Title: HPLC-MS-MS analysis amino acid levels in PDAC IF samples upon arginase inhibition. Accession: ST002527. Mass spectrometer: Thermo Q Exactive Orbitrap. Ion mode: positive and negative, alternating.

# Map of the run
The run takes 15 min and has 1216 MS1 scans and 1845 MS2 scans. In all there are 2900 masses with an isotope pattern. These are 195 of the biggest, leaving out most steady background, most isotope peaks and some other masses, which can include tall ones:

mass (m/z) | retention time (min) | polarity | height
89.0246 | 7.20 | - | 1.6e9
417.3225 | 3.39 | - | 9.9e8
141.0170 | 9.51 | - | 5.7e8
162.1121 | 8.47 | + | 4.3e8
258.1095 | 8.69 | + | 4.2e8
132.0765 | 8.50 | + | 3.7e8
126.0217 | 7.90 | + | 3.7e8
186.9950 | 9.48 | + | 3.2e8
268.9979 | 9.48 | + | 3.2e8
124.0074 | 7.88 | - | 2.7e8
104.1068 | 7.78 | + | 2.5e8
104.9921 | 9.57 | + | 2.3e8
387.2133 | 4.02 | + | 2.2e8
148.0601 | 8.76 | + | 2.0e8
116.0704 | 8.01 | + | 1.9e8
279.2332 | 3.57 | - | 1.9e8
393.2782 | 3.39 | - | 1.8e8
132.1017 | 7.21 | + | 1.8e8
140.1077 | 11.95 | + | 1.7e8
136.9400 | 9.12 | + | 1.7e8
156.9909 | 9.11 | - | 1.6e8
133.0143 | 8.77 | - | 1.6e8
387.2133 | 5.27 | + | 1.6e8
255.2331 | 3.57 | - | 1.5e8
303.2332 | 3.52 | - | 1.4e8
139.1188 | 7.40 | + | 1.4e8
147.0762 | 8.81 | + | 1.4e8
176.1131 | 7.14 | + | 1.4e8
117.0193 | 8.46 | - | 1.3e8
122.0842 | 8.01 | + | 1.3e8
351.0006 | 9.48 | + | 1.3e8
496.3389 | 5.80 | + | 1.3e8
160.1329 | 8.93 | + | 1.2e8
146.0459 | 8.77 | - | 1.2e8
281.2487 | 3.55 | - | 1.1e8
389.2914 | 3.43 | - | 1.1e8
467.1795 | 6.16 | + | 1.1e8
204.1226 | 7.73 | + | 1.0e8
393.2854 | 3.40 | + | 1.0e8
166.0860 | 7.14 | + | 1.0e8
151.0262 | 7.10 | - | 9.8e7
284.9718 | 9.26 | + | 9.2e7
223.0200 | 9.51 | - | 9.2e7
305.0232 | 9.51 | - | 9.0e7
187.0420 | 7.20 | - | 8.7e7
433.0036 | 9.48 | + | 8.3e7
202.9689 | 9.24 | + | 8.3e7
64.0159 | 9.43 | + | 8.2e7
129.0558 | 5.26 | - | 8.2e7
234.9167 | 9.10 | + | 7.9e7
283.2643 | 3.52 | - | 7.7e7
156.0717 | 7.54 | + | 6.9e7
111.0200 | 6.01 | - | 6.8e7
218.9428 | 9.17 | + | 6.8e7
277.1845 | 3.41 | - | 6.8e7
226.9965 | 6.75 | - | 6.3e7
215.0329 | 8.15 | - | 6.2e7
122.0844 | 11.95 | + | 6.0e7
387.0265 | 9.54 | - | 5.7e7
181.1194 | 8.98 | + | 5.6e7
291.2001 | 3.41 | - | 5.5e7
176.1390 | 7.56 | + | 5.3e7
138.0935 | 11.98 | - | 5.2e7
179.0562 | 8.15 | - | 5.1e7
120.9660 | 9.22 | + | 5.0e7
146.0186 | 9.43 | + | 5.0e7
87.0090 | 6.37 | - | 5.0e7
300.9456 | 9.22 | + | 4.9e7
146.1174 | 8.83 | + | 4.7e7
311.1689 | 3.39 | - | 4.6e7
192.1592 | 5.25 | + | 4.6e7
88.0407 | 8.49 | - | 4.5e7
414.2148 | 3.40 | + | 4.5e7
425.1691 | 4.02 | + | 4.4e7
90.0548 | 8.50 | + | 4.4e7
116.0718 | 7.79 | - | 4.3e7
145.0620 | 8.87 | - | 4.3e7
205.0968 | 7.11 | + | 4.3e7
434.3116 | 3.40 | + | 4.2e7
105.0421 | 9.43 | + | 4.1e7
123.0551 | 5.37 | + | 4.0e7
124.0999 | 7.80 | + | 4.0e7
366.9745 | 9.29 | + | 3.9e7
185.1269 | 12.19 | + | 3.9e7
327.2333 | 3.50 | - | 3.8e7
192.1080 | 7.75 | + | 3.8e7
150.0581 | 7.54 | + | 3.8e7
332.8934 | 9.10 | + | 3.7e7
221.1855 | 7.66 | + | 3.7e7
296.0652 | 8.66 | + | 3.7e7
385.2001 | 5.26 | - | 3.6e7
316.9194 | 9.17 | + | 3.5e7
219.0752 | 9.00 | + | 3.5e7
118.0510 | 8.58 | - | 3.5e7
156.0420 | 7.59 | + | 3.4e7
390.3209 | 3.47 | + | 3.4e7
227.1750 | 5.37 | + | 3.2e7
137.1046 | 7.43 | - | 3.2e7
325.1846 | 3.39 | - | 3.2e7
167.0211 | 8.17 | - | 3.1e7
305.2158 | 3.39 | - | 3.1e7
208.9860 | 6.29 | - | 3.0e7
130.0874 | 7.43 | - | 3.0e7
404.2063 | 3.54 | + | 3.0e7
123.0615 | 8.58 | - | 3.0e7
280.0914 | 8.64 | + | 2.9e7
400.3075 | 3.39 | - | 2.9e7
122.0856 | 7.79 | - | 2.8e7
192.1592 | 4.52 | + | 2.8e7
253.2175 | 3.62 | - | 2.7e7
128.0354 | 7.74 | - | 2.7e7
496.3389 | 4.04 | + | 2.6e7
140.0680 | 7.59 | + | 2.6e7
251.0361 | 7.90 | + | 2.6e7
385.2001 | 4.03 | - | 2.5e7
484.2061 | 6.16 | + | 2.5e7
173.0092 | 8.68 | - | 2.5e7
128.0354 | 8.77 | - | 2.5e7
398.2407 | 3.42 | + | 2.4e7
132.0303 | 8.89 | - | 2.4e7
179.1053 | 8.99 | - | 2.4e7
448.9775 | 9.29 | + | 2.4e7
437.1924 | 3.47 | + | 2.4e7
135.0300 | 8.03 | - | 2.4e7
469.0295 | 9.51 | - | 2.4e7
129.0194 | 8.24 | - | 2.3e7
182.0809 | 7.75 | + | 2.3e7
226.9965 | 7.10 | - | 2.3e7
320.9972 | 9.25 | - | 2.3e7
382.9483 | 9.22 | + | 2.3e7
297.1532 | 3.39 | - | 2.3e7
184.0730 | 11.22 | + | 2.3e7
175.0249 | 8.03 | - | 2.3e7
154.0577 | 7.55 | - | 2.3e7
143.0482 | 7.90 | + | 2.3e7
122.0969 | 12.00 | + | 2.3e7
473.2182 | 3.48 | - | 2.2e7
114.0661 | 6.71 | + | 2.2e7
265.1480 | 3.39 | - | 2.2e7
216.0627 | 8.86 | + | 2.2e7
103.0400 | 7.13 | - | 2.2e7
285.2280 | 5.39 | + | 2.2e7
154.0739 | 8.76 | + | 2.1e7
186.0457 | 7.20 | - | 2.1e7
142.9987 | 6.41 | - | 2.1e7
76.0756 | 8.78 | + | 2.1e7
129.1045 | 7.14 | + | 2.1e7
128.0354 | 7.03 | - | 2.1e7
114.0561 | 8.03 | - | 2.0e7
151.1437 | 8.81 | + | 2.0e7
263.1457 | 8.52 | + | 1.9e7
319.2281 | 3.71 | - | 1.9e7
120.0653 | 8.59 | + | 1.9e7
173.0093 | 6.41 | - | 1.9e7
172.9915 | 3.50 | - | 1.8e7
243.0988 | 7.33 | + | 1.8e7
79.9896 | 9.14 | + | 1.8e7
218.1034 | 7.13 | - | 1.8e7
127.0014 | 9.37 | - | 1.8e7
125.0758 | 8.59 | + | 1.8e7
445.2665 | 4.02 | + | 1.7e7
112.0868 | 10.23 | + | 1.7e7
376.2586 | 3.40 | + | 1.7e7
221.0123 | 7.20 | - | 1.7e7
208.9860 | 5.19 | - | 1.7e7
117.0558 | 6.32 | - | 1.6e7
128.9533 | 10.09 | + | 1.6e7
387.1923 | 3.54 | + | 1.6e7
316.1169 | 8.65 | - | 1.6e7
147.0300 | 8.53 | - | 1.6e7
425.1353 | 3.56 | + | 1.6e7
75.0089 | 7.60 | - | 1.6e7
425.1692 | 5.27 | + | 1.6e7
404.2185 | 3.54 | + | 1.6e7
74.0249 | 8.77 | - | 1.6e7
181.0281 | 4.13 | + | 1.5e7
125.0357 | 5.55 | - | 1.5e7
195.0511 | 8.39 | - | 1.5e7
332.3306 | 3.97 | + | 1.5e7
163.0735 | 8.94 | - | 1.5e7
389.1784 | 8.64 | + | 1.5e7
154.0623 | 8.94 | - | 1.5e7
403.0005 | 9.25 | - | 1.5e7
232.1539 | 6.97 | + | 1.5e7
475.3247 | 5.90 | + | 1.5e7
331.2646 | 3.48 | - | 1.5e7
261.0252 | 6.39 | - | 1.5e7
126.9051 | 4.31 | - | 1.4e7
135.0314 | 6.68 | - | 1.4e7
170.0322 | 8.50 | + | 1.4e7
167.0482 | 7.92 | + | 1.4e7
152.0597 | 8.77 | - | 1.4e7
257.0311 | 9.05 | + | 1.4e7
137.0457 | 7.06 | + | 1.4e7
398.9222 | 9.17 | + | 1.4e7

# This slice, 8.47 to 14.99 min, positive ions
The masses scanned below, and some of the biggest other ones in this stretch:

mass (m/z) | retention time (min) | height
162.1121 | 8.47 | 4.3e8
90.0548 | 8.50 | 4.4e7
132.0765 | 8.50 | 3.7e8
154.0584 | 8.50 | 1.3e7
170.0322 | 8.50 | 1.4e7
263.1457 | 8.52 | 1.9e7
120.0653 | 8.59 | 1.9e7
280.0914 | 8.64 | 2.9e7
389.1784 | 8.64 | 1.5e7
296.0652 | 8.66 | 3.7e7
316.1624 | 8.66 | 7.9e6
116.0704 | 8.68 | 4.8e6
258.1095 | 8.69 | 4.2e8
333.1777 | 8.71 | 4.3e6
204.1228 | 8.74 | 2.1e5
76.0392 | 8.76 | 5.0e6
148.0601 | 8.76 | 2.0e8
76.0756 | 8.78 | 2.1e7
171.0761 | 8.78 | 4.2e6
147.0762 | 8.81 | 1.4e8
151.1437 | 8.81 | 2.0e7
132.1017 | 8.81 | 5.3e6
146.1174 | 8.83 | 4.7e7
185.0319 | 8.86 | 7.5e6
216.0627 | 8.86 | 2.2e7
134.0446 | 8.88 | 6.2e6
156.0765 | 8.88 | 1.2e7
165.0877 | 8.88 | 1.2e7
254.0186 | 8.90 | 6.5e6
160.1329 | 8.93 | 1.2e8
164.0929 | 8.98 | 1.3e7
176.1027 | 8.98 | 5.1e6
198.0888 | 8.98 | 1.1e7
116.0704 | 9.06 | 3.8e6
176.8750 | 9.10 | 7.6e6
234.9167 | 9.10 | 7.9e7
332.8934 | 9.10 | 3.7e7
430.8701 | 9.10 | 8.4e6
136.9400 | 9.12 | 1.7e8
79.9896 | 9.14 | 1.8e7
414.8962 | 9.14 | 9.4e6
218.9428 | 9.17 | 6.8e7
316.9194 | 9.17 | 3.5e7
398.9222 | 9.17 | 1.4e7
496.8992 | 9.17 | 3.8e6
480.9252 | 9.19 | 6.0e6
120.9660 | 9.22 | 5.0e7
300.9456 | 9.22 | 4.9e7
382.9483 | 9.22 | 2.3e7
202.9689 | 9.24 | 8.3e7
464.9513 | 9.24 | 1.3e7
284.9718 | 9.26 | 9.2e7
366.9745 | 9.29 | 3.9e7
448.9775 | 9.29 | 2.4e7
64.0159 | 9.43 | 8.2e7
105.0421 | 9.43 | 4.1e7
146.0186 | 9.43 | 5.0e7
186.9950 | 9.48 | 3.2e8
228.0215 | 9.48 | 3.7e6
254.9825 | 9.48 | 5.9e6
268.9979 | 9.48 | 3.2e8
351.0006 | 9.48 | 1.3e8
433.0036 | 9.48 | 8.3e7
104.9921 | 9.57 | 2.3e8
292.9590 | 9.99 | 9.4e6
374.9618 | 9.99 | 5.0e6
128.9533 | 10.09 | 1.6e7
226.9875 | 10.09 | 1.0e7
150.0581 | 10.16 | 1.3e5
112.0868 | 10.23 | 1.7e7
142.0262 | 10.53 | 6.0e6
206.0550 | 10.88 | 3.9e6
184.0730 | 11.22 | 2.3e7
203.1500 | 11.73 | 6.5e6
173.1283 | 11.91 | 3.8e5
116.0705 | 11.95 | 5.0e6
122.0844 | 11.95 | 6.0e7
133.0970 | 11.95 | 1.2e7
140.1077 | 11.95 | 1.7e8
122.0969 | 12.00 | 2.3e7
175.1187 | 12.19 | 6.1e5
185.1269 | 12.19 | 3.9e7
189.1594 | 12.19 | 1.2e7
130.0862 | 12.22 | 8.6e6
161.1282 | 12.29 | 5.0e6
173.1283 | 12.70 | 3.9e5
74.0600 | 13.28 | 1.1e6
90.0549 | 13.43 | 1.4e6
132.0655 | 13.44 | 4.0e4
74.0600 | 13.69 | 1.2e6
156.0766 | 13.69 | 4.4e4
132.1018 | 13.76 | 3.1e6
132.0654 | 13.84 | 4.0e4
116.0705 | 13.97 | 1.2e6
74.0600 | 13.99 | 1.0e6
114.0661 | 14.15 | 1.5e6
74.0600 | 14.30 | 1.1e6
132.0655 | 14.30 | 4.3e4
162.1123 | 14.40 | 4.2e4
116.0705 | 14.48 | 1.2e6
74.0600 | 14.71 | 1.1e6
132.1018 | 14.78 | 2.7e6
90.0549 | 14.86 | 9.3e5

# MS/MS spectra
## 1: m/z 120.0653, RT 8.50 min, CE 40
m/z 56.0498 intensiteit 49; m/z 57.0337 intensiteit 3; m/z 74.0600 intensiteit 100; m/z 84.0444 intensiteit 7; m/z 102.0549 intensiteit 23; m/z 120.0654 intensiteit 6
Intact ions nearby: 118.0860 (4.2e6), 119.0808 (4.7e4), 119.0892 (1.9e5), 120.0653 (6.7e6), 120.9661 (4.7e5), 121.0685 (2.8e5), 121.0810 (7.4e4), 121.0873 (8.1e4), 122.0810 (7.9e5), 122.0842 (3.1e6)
Ion C4H10NO3+, likely [M+H]+ of C4H9NO3; structure open. Likely class: Carboxylic acids and derivatives.
Fragment ions:
120.0654 = precursor
102.0549 = C4H8NO2+ (H2O lost)
84.0444 = C4H6NO+ (2 H2O lost)
74.0600 = C3H8NO+ (CH2O2 lost)
56.0498 = C3H6N+ (CH2O2 + H2O lost)
Ranked candidates for C4H9NO3 [M+H]+:
threonine, CC(O)C(N)C(=O)O (0.16)
none of these (0.84)

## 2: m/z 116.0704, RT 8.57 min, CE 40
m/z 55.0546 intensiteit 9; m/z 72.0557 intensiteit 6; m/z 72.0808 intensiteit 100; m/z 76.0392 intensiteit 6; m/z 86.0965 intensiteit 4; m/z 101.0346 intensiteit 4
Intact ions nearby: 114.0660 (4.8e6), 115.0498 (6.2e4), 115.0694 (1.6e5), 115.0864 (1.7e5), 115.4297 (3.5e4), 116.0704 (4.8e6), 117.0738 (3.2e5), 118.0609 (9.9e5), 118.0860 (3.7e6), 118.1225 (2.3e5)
The ion is C5H10NO2+.
Fragment ions:
76.0392 = C2H6NO2+ (C3H4 lost)
72.0808 = C4H10N+ (CO2 lost)
55.0546 = C4H7+ (CH3NO2 lost)

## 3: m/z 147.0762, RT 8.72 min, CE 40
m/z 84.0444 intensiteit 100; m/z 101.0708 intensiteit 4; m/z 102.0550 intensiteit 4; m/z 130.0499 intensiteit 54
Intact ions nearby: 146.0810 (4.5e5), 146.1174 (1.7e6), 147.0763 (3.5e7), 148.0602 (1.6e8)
Best structure, with high confidence: Glutamine, NC(=O)CCC(N)C(=O)O (C5H10N2O3, [M+H]+).
Fragment ions:
130.0499 = C5H8NO3+ (NH3 lost)
102.0550 = C4H8NO2+ (CH3NO lost)
101.0708 = C4H9N2O+ (CH2O2 lost)
84.0444 = C4H6NO+ (CH5NO2 lost)
Ranked candidates for C5H10N2O3 [M+H]+:
Glutamine, NC(=O)CCC(N)C(=O)O (0.91)
none of these (0.09)

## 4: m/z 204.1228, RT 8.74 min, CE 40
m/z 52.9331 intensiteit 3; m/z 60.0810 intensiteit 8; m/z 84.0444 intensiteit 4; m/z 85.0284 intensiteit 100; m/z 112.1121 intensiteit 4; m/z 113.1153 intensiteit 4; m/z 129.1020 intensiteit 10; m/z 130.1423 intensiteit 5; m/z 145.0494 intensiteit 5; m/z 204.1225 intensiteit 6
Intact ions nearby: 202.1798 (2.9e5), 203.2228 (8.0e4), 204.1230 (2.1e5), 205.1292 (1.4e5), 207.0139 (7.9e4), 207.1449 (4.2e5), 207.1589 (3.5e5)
The ion is C9H18NO4+.
Fragment ions:
204.1225 = precursor
145.0494 = C6H9O4+ (C3H9N lost)
85.0284 = C4H5O2+ (C5H13NO2 lost)
60.0810 = C3H10N+ (C6H8O4 lost)

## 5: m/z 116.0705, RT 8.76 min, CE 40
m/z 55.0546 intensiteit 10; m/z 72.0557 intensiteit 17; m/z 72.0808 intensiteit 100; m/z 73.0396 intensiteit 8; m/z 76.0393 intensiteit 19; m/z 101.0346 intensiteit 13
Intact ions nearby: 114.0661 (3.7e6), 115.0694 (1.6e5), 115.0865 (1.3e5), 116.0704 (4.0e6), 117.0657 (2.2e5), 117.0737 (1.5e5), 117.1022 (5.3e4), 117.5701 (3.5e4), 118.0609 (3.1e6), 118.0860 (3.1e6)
The ion is C5H10NO2+.
Fragment ions:
76.0393 = C2H6NO2+ (C3H4 lost)
72.0808 = C4H10N+ (CO2 lost)
55.0546 = C4H7+ (CH3NO2 lost)

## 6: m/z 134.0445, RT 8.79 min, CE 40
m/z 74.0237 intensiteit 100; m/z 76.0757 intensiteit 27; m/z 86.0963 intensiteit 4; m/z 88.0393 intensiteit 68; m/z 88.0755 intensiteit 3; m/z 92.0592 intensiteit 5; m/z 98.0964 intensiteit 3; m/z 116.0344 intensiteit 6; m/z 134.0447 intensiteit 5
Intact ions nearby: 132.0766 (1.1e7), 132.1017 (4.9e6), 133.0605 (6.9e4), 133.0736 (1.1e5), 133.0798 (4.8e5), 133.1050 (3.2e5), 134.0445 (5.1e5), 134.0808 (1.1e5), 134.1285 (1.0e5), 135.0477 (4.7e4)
Best structure, with high confidence: Aspartic acid, NC(CC(=O)O)C(=O)O (C4H7NO4, [M+H]+).
Fragment ions:
134.0447 = precursor
116.0344 = C4H6NO3+ (H2O lost)
88.0393 = C3H6NO2+ (CH2O2 lost)
74.0237 = C2H4NO2+ (C2H4O2 lost)
Ranked candidates for C4H7NO4 [M+H]+:
Aspartic acid, NC(CC(=O)O)C(=O)O (0.94)
none of these (0.06)

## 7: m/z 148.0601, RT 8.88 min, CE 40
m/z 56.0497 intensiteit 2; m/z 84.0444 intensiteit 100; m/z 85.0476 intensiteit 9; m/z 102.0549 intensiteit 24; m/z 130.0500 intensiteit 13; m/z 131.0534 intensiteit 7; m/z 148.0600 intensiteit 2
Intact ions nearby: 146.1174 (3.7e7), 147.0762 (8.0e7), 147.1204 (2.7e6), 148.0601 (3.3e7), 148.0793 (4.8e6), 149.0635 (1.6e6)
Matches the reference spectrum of glutamic acid. Formula C5H9NO4, ion [M+H]+, structure NC(CCC(=O)O)C(=O)O.
Fragment ions:
148.0600 = precursor
130.0500 = C5H8NO3+ (H2O lost)
102.0549 = C4H8NO2+ (CH2O2 lost)
84.0444 = C4H6NO+ (CH2O2 + H2O lost)
56.0497 = C3H6N+ (C2H4O4 lost)

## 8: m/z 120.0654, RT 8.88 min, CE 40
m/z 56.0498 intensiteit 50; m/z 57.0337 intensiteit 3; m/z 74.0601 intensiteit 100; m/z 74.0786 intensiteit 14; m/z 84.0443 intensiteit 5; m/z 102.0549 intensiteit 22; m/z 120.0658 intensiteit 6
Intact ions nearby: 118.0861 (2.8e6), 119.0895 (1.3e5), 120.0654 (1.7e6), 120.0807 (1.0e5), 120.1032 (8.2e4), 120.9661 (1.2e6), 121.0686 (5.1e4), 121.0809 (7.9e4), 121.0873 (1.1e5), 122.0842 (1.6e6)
Ion C4H10NO3+, likely [M+H]+ of C4H9NO3; structure open. Likely class: Carboxylic acids and derivatives.
Fragment ions:
120.0658 = precursor
102.0549 = C4H8NO2+ (H2O lost)
84.0443 = C4H6NO+ (2 H2O lost)
74.0601 = C3H8NO+ (CH2O2 lost)
56.0498 = C3H6N+ (CH2O2 + H2O lost)
Ranked candidates for C4H9NO3 [M+H]+:
threonine, CC(O)C(N)C(=O)O (0.16)
none of these (0.84)

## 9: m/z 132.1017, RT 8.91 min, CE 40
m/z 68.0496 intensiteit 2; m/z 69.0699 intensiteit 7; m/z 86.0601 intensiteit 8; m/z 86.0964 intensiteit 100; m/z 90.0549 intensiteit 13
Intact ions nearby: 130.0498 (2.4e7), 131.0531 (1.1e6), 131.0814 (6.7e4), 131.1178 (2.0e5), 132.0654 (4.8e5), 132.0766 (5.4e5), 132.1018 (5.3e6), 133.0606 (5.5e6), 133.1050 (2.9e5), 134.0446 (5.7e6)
Ion C6H14NO2+, likely [M+H]+ of C6H13NO2; structure open. Likely class: Carboxylic acids and derivatives.
Fragment ions:
90.0549 = C3H8NO2+ (C3H6 lost)
86.0964 = C5H12N+ (CH2O2 lost)
86.0601 = C4H8NO+ (C2H6O lost)
69.0699 = C5H9+ (CH5NO2 lost)
Ranked candidates for C6H13NO2 [M+H]+:
Leucine, CC(C)CC(N)C(=O)O (0.30)
Isoleucine, CCC(C)C(N)C(=O)O (0.06)
none of these (0.64)

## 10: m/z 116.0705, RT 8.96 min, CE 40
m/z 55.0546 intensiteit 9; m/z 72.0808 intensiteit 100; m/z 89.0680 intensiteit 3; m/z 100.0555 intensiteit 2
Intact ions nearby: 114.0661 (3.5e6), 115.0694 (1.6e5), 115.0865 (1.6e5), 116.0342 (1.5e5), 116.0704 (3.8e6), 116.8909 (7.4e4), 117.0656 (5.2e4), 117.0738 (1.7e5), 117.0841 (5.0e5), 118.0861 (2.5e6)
The ion is C5H10NO2+.
Fragment ions:
72.0808 = C4H10N+ (CO2 lost)
55.0546 = C4H7+ (CH3NO2 lost)

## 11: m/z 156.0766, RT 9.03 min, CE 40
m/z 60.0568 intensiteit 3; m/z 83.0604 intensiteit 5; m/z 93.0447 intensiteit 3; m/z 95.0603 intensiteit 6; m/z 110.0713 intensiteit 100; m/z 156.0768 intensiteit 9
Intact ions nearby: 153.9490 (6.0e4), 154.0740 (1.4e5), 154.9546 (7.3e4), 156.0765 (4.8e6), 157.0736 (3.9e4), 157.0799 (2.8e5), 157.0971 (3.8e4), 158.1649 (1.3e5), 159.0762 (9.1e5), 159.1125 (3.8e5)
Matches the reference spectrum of histidine. Formula C6H9N3O2, ion [M+H]+, structure NC(Cc1cnc[nH]1)C(=O)O.
Fragment ions:
156.0768 = precursor
110.0713 = C5H8N3+ histidine immonium
95.0603 = C5H7N2+ (CH3NO2 lost)
93.0447 = C5H5N2+ (CH5NO2 lost)
83.0604 = C4H7N2+ from *Cc1cnc[nH]1

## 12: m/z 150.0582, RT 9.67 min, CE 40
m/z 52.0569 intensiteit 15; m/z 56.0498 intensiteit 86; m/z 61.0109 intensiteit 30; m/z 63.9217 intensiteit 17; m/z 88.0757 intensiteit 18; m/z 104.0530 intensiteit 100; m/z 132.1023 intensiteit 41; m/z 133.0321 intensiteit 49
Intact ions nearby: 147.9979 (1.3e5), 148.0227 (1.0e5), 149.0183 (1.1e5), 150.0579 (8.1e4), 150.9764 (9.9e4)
[M+H]+ of C5H11NO2S, probably Methionine, CSCCC(N)C(=O)O.
Fragment ions:
133.0321 = C5H9O2S+ (NH3 lost)
104.0530 = C4H10NS+ (CH2O2 lost)
88.0757 = C4H10NO+ (CH2OS lost)
61.0109 = C2H5S+ (C3H7NO2 lost)
56.0498 = C3H6N+ (C2H6O2S lost)
Ranked candidates for C5H11NO2S [M+H]+:
Methionine, CSCCC(N)C(=O)O (0.73)
none of these (0.27)

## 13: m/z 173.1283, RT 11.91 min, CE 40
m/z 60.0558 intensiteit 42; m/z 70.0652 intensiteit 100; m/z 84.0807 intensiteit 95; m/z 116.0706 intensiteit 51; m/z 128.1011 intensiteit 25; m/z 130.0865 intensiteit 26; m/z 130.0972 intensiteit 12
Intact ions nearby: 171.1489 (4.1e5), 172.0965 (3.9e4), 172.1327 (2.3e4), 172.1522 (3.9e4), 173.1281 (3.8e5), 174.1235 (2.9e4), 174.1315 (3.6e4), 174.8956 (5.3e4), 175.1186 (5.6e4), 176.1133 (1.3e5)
Ion C8H17N2O2+, likely [M+H]+ of C8H16N2O2; structure open.
Fragment ions:
130.0865 = C6H12NO2+ (C2H5N lost)
116.0706 = C5H10NO2+ (C3H7N lost)
84.0807 = C5H10N+ (C3H7NO2 lost)
70.0652 = C4H8N+ (C4H9NO2 lost)

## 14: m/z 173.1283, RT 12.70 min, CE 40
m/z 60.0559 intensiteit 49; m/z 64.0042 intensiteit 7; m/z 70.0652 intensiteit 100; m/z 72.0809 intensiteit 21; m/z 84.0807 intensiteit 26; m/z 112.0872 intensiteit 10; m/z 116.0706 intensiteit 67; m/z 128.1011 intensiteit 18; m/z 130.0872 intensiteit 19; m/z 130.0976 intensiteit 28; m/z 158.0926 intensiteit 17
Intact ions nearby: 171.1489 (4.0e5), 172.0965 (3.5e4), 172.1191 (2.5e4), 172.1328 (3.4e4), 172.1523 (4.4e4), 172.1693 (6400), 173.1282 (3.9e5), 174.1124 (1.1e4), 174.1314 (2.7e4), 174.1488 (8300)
Ion C8H17N2O2+, likely [M+H]+ of C8H16N2O2; structure open.
Fragment ions:
130.0872 = C6H12NO2+ (C2H5N lost)
116.0706 = C5H10NO2+ (C3H7N lost)
84.0807 = C5H10N+ (C3H7NO2 lost)
72.0809 = C4H10N+ (C4H7NO2 lost)
70.0652 = C4H8N+ (C4H9NO2 lost)

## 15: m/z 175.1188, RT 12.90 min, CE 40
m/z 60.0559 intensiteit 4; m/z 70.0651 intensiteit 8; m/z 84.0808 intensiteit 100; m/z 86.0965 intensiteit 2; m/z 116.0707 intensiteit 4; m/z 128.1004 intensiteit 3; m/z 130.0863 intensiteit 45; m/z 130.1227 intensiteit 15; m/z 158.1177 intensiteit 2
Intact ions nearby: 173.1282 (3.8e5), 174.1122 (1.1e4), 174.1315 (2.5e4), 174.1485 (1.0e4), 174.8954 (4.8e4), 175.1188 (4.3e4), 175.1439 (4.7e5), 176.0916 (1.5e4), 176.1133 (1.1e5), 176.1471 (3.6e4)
Tentatively Arginine, NC(N)=NCCCC(N)C(=O)O (C6H14N4O2, [M+H]+). Likely class: Carboxylic acids and derivatives. The spectrum may be mixed.
Fragment ions:
116.0707 = C5H10NO2+ (CH5N3 lost)
84.0808 = C5H10N+ (CH5N3O2 lost)
70.0651 = C4H8N+ (C2H7N3O2 lost)
Ranked candidates for C6H14N4O2 [M+H]+:
Arginine, NC(N)=NCCCC(N)C(=O)O (0.65)
none of these (0.35)

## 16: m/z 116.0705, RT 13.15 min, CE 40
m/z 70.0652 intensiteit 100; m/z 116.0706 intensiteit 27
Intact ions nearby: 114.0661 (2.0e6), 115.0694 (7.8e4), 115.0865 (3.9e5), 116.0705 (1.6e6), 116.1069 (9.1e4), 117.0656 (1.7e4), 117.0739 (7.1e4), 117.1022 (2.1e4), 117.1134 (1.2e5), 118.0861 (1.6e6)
[M+H]+ of C5H9NO2; probably Proline, O=C(O)C1CCCN1 or a near isomer.
Fragment ions:
116.0706 = precursor
70.0652 = C4H8N+ (CH2O2 lost)
Ranked candidates for C5H9NO2 [M+H]+:
Proline, O=C(O)C1CCCN1 (0.49)
none of these (0.51)

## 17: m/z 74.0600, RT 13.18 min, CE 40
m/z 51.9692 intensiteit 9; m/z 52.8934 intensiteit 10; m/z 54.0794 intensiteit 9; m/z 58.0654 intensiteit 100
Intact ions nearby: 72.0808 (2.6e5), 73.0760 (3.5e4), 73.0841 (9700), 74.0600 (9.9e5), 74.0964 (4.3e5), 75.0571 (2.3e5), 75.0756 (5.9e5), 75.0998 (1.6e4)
The ion is C3H8NO+.

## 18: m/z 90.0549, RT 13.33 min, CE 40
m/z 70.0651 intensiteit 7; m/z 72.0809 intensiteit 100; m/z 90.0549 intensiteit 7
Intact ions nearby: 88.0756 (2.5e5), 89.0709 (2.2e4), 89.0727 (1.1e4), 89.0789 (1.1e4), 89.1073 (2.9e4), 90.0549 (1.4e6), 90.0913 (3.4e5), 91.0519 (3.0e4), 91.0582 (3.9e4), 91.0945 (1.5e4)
The ion is C3H8NO2+. Some main peaks are unassigned, so the spectrum may be mixed.

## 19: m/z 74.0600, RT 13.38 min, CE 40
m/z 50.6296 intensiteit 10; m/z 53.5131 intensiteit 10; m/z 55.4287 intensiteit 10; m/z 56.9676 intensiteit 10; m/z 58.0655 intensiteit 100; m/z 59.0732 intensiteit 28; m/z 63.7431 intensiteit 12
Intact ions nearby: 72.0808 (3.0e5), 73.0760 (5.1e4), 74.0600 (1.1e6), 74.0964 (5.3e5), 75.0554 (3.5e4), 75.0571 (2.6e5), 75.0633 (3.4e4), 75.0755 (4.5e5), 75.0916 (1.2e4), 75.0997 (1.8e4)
The ion is C3H8NO+.

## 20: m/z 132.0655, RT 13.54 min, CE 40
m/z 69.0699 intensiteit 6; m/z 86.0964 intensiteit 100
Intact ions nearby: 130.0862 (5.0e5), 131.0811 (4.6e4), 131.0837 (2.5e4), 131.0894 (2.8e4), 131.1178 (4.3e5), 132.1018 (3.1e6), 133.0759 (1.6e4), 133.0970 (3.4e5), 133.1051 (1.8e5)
The ion is C5H10NO3+. A better scan would help confirm this. Some main peaks are unassigned, so the spectrum may be mixed. The spectrum may be mixed.

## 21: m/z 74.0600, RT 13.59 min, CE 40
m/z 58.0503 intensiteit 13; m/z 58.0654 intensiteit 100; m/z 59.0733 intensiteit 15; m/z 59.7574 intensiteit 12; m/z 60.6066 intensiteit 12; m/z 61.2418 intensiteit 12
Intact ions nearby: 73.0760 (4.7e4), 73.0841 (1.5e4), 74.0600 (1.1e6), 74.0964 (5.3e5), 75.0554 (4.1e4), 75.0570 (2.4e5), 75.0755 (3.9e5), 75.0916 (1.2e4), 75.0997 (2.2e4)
The ion is C3H8NO+.

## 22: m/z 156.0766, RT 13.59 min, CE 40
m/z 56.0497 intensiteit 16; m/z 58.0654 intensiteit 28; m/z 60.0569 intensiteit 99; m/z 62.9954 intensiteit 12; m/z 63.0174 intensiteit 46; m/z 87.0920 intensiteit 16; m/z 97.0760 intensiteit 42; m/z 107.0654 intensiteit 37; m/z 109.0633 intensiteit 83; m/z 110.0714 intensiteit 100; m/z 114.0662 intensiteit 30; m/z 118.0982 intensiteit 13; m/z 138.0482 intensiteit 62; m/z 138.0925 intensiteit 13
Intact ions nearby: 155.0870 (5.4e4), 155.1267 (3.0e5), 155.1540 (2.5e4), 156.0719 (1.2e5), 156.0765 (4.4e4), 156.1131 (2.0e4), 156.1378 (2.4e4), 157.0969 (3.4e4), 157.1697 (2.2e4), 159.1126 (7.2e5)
[M+H]+ of C6H9N3O2, probably histidine, NC(Cc1c[nH]cn1)C(=O)O. Likely class: Carboxylic acids and derivatives. The spectrum may be mixed.
Fragment ions:
114.0662 = C4H8N3O+ (C2H2O lost)
110.0714 = C5H8N3+ histidine immonium
109.0633 = C5H7N3+•
97.0760 = C5H9N2+ (CHNO2 lost)
58.0654 = C3H8N+ (C3H2N2O2 lost)
56.0497 = C3H6N+ (C3H4N2O2 lost)
Ranked candidates for C6H9N3O2 [M+H]+:
histidine, NC(Cc1c[nH]cn1)C(=O)O (0.81)
none of these (0.19)

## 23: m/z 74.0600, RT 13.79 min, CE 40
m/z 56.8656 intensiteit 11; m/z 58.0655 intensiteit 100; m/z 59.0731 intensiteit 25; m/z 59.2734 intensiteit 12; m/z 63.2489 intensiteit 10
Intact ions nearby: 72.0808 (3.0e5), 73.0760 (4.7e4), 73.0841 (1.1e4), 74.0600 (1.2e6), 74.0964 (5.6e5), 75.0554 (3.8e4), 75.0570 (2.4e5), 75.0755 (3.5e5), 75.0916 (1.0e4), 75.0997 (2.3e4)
The ion is C3H8NO+.

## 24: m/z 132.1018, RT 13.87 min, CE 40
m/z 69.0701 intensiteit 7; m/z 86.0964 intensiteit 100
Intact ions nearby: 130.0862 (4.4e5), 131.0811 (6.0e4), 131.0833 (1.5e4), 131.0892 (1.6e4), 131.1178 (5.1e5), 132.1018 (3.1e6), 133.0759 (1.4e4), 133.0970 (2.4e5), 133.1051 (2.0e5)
[M+H]+ of C6H13NO2; a weak lead is Isoleucine, CCC(C)C(N)C(=O)O or something close to it.
Fragment ions:
86.0964 = C5H12N+ (CH2O2 lost)
69.0701 = C5H9+ (CH5NO2 lost)
Ranked candidates for C6H13NO2 [M+H]+:
Isoleucine, CCC(C)C(N)C(=O)O (0.26)
Leucine, CC(C)CC(N)C(=O)O (0.09)
Norleucine, CCCCC(N)C(=O)O (0.03)
none of these (0.62)

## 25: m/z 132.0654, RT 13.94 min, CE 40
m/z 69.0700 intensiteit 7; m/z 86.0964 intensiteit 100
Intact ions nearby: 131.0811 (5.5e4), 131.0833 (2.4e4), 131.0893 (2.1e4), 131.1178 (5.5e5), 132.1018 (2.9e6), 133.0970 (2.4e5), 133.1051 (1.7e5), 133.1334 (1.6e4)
Tentative composition C5H10NO3+. Some main peaks are unassigned, so the spectrum may be mixed. The spectrum may be mixed.

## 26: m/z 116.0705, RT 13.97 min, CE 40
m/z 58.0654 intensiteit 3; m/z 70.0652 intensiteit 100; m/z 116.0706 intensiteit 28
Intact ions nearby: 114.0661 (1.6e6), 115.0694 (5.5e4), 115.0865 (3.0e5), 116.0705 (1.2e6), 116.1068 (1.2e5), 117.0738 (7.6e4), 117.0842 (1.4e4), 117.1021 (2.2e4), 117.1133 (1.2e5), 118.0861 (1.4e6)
[M+H]+ of C5H9NO2; probably Proline, O=C(O)C1CCCN1 or a near isomer.
Fragment ions:
116.0706 = precursor
70.0652 = C4H8N+ (CH2O2 lost)
Ranked candidates for C5H9NO2 [M+H]+:
Proline, O=C(O)C1CCCN1 (0.49)
none of these (0.51)

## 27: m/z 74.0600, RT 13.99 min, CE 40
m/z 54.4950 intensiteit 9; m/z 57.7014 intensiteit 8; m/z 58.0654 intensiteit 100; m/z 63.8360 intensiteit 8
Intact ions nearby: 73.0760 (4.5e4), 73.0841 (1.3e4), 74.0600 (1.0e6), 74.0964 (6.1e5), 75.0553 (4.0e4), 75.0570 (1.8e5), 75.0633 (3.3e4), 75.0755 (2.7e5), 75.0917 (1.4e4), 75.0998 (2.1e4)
The ion is C3H8NO+. A better scan would help confirm this.

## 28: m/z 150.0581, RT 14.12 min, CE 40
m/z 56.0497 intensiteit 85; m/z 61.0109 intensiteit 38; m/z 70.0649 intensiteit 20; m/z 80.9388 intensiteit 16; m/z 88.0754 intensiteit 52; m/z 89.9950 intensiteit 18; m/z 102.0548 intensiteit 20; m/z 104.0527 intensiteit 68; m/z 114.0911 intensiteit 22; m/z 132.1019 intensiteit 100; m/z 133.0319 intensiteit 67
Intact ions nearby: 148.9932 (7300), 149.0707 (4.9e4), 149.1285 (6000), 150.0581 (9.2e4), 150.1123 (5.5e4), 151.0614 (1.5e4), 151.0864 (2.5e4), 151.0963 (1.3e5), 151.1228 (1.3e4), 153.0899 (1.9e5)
The ion is C5H12NO2S+.
Fragment ions:
133.0319 = C5H9O2S+ (NH3 lost)
104.0527 = C4H10NS+ (CH2O2 lost)
102.0548 = C4H8NO2+ (CH4S lost)
88.0754 = C4H10NO+ (CH2OS lost)
70.0649 = C4H8N+ (CH4O2S lost)
61.0109 = C2H5S+ (C3H7NO2 lost)
56.0497 = C3H6N+ (C2H6O2S lost)

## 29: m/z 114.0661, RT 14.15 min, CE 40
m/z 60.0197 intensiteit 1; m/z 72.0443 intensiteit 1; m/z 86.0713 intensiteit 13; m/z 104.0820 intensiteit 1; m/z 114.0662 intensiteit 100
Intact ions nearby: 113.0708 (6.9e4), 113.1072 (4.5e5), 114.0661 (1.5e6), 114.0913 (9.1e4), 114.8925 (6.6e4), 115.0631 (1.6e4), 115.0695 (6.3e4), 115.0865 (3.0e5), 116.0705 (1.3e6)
[M+H]+ of C4H7N3O, probably Creatinine, CN1CC(=O)NC1=N.
Fragment ions:
114.0662 = precursor
86.0713 = C3H8N3+ (CO lost)
72.0443 = C3H6NO+ (CH2N2 lost)
Ranked candidates:
Creatinine, CN1CC(=O)NC1=N as [M+H]+ (0.71)
Creatine, CN(CC(=O)O)C(=N)N as [M+H-H2O]+ (0.05)
none of these (0.24)

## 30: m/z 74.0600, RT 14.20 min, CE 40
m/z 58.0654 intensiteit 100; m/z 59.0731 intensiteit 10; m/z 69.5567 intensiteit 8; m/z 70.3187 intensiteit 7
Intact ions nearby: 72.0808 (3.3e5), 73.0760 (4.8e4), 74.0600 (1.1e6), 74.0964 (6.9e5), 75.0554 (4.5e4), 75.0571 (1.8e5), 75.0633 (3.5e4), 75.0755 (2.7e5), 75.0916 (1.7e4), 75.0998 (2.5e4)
The ion is C3H8NO+.

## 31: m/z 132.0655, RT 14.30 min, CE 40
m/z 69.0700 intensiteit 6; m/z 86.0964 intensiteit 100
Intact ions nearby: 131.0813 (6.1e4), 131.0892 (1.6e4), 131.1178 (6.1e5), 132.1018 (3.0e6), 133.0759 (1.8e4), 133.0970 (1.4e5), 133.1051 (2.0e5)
The ion is C5H10NO3+. A better scan would help confirm this. Some main peaks are unassigned, so the spectrum may be mixed. The spectrum may be mixed.

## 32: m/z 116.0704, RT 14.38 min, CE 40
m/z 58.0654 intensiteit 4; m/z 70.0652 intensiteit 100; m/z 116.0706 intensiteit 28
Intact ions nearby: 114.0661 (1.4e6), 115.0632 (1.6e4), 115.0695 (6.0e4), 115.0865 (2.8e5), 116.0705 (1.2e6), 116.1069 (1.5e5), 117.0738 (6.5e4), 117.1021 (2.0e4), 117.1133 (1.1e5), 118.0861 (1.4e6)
[M+H]+ of C5H9NO2; probably Proline, O=C(O)C1CCCN1 or a near isomer.
Fragment ions:
116.0706 = precursor
70.0652 = C4H8N+ (CH2O2 lost)
Ranked candidates for C5H9NO2 [M+H]+:
Proline, O=C(O)C1CCCN1 (0.49)
none of these (0.51)

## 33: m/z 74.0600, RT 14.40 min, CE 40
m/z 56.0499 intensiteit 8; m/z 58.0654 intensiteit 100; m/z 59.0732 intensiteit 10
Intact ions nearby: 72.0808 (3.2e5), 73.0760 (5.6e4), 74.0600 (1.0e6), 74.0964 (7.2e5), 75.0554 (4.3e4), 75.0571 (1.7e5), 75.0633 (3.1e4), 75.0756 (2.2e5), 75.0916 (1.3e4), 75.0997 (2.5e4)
The ion is C3H8NO+.

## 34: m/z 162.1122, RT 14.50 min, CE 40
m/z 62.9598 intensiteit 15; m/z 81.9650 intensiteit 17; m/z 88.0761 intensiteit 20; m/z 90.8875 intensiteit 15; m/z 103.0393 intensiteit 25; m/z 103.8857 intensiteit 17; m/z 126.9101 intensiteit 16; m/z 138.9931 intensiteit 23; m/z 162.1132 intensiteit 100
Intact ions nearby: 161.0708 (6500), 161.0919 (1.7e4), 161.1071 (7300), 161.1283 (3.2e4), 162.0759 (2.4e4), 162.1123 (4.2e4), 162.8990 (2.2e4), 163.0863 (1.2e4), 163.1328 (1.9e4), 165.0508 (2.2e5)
Tentative composition C7H16NO3+.

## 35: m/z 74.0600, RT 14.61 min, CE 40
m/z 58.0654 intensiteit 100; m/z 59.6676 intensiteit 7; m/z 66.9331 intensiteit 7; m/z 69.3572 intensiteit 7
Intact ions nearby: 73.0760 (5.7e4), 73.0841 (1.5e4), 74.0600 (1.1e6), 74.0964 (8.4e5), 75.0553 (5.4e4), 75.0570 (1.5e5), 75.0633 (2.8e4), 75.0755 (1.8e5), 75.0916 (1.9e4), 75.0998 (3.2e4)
The ion is C3H8NO+. A better scan would help confirm this.

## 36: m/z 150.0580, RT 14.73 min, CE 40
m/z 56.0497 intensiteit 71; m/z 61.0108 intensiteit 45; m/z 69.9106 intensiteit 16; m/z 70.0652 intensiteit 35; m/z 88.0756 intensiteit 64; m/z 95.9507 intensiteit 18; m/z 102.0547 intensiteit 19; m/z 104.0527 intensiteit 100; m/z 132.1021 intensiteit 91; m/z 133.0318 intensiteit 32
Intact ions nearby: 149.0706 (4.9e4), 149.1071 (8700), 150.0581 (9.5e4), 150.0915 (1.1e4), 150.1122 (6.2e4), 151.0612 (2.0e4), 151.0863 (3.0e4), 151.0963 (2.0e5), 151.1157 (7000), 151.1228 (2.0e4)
Precursor loses NH3 to 133.0318, CH2O2 to 104.0527, CH4S to 102.0547. Small ions: 102.0547 C4H8NO2+, 88.0756 C4H10NO+, 70.0652 C4H8N+, 56.0497 C3H6N+. Commonly read as 70.0652 (proline immonium), though other structures fit.

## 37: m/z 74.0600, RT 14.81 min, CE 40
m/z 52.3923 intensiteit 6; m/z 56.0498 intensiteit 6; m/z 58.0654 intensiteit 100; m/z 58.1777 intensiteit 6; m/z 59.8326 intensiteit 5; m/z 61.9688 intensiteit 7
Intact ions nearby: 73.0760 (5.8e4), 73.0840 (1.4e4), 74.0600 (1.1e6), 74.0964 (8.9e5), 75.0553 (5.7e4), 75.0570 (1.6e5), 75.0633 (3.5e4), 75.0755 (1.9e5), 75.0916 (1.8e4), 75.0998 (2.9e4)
The ion is C3H8NO+.

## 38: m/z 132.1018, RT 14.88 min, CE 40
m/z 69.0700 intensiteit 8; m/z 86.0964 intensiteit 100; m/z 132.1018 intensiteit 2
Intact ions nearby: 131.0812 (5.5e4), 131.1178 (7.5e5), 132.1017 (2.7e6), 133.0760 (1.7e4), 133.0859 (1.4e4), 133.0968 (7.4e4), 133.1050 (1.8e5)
[M+H]+ of C6H13NO2; a weak lead is Isoleucine, CCC(C)C(N)C(=O)O or something close to it.
Fragment ions:
132.1018 = precursor
86.0964 = C5H12N+ (CH2O2 lost)
69.0700 = C5H9+ (CH5NO2 lost)
Ranked candidates for C6H13NO2 [M+H]+:
Isoleucine, CCC(C)C(N)C(=O)O (0.26)
Leucine, CC(C)CC(N)C(=O)O (0.09)
Norleucine, CCCCC(N)C(=O)O (0.03)
none of these (0.62)

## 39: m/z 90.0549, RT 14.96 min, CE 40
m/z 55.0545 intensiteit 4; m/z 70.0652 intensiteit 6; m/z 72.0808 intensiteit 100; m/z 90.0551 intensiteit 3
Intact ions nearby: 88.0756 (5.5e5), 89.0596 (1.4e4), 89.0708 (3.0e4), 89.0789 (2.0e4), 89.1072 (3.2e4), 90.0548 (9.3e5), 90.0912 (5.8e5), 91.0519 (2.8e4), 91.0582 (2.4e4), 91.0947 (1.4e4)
The ion is C3H8NO2+. Some main peaks are unassigned, so the spectrum may be mixed.

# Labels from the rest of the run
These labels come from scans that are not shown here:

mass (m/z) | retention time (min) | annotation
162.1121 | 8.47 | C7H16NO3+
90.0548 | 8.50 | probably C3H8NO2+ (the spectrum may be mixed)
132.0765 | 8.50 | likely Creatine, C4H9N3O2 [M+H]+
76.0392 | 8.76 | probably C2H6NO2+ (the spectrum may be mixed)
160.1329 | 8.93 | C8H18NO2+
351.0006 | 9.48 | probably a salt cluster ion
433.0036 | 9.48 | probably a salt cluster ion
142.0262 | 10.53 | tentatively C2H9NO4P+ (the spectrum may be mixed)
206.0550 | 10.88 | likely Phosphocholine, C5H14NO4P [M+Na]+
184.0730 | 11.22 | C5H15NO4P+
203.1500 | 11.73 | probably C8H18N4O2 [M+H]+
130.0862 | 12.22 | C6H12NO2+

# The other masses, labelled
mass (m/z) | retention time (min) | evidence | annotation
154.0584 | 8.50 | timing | probably [M+Na]+ of the molecule that gives 132.0765 (likely Creatine)
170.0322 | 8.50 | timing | probably [M+K]+ of the molecule that gives 132.0765 (likely Creatine)
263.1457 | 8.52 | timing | probably [2M+H]+ of the molecule that gives 132.0765 (likely Creatine)
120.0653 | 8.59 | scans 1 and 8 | probably C4H9NO3 [M+H]+
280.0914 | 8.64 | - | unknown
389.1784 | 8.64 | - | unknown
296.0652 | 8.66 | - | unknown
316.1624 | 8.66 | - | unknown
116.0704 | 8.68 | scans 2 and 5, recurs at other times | C5H10NO2+ (perhaps background, or a peak's tail)
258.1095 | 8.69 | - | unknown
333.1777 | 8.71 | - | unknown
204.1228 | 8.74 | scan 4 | C9H18NO4+
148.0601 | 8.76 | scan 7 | putatively glutamic acid, C5H9NO4 [M+H]+
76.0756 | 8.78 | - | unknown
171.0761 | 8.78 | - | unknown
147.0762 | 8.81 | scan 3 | Glutamine, C5H10N2O3 [M+H]+
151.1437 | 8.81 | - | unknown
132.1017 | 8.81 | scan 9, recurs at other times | probably C6H13NO2 [M+H]+ (perhaps background, or a peak's tail)
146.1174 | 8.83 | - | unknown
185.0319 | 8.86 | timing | probably [M+K]+ of the molecule that gives 147.0762 (Glutamine)
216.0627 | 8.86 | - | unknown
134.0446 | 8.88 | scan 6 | Aspartic acid, C4H7NO4 [M+H]+
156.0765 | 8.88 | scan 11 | putatively histidine, C6H9N3O2 [M+H]+
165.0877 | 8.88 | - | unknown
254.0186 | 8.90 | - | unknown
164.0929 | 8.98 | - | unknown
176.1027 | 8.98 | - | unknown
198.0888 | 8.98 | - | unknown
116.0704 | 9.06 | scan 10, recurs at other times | C5H10NO2+ (perhaps background, or a peak's tail)
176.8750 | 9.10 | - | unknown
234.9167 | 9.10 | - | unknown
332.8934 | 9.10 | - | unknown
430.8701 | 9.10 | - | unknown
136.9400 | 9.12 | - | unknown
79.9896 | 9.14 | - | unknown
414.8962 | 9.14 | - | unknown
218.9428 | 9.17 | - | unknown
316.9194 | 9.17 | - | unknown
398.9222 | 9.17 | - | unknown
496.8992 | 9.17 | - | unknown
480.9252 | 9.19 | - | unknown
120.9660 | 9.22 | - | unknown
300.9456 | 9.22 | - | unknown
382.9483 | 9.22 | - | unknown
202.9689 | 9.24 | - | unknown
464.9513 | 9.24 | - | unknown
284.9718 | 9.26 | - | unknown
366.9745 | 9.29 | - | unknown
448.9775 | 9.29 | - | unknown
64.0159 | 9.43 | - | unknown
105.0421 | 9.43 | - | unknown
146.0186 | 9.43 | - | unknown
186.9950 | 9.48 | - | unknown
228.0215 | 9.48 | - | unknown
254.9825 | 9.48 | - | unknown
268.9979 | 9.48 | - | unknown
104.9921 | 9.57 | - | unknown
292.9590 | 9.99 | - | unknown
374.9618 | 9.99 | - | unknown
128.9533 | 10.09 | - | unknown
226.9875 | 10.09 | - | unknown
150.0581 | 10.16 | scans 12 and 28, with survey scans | probably an isotope peak of 148.0602, and not the ion that its scan alone suggests
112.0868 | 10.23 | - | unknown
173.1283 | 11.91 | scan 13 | probably C8H16N2O2 [M+H]+
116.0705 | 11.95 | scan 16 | likely Proline or an isomer, C5H9NO2 [M+H]+
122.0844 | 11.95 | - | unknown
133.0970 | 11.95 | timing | probably [M+NH4]+ of the molecule that gives 116.0705 (likely Proline or an isomer)
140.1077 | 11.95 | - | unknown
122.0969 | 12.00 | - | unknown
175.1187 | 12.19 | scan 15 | tentatively Arginine, C6H14N4O2 [M+H]+ (the spectrum may be mixed)
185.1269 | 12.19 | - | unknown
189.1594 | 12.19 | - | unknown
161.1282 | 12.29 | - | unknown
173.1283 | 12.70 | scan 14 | probably C8H16N2O2 [M+H]+
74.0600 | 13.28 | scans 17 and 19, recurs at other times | probably C3H8NO+ (perhaps background, or a peak's tail)
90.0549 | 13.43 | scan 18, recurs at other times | probably C3H8NO2+ (the spectrum may be mixed) (perhaps background, or a peak's tail)
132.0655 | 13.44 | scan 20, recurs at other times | probably C5H10NO3+ (the spectrum may be mixed) (perhaps background, or a peak's tail)
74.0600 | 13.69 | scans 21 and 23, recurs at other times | probably C3H8NO+ (perhaps background, or a peak's tail)
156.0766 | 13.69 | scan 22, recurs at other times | likely histidine, C6H9N3O2 [M+H]+ (the spectrum may be mixed) (perhaps background, or a peak's tail)
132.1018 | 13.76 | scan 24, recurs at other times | tentatively Isoleucine or an isomer, C6H13NO2 [M+H]+ (perhaps background, or a peak's tail)
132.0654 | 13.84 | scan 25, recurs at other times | tentatively C5H10NO3+ (the spectrum may be mixed) (perhaps background, or a peak's tail)
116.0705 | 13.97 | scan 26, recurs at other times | likely Proline or an isomer, C5H9NO2 [M+H]+ (perhaps background, or a peak's tail)
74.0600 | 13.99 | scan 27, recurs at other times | probably C3H8NO+ (perhaps background, or a peak's tail)
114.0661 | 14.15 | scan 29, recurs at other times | likely Creatinine, C4H7N3O [M+H]+ (perhaps background, or a peak's tail)
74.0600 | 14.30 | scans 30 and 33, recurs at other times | probably C3H8NO+ (perhaps background, or a peak's tail)
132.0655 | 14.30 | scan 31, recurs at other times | probably C5H10NO3+ (the spectrum may be mixed) (perhaps background, or a peak's tail)
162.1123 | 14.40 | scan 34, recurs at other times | tentatively C7H16NO3+ (perhaps background, or a peak's tail)
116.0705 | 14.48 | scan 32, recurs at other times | likely Proline or an isomer, C5H9NO2 [M+H]+ (perhaps background, or a peak's tail)
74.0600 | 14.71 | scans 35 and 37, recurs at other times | probably C3H8NO+ (perhaps background, or a peak's tail)
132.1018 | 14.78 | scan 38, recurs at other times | tentatively Isoleucine or an isomer, C6H13NO2 [M+H]+ (perhaps background, or a peak's tail)
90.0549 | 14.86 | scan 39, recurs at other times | probably C3H8NO2+ (the spectrum may be mixed) (perhaps background, or a peak's tail)

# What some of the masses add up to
- At 8.50 min, 4 masses probably come from one molecule, likely Creatine (C4H9N3O2): 132.0765 [M+H]+, 154.0584 [M+Na]+, 170.0322 [M+K]+ and 263.1457 [2M+H]+.
- At 8.81 min, 2 masses probably come from one molecule, Glutamine (C5H10N2O3): 147.0762 [M+H]+ and 185.0319 [M+K]+.
- At 11.95 min, 2 masses probably come from one molecule, likely Proline or an isomer (C5H9NO2): 116.0705 [M+H]+ and 133.0970 [M+NH4]+.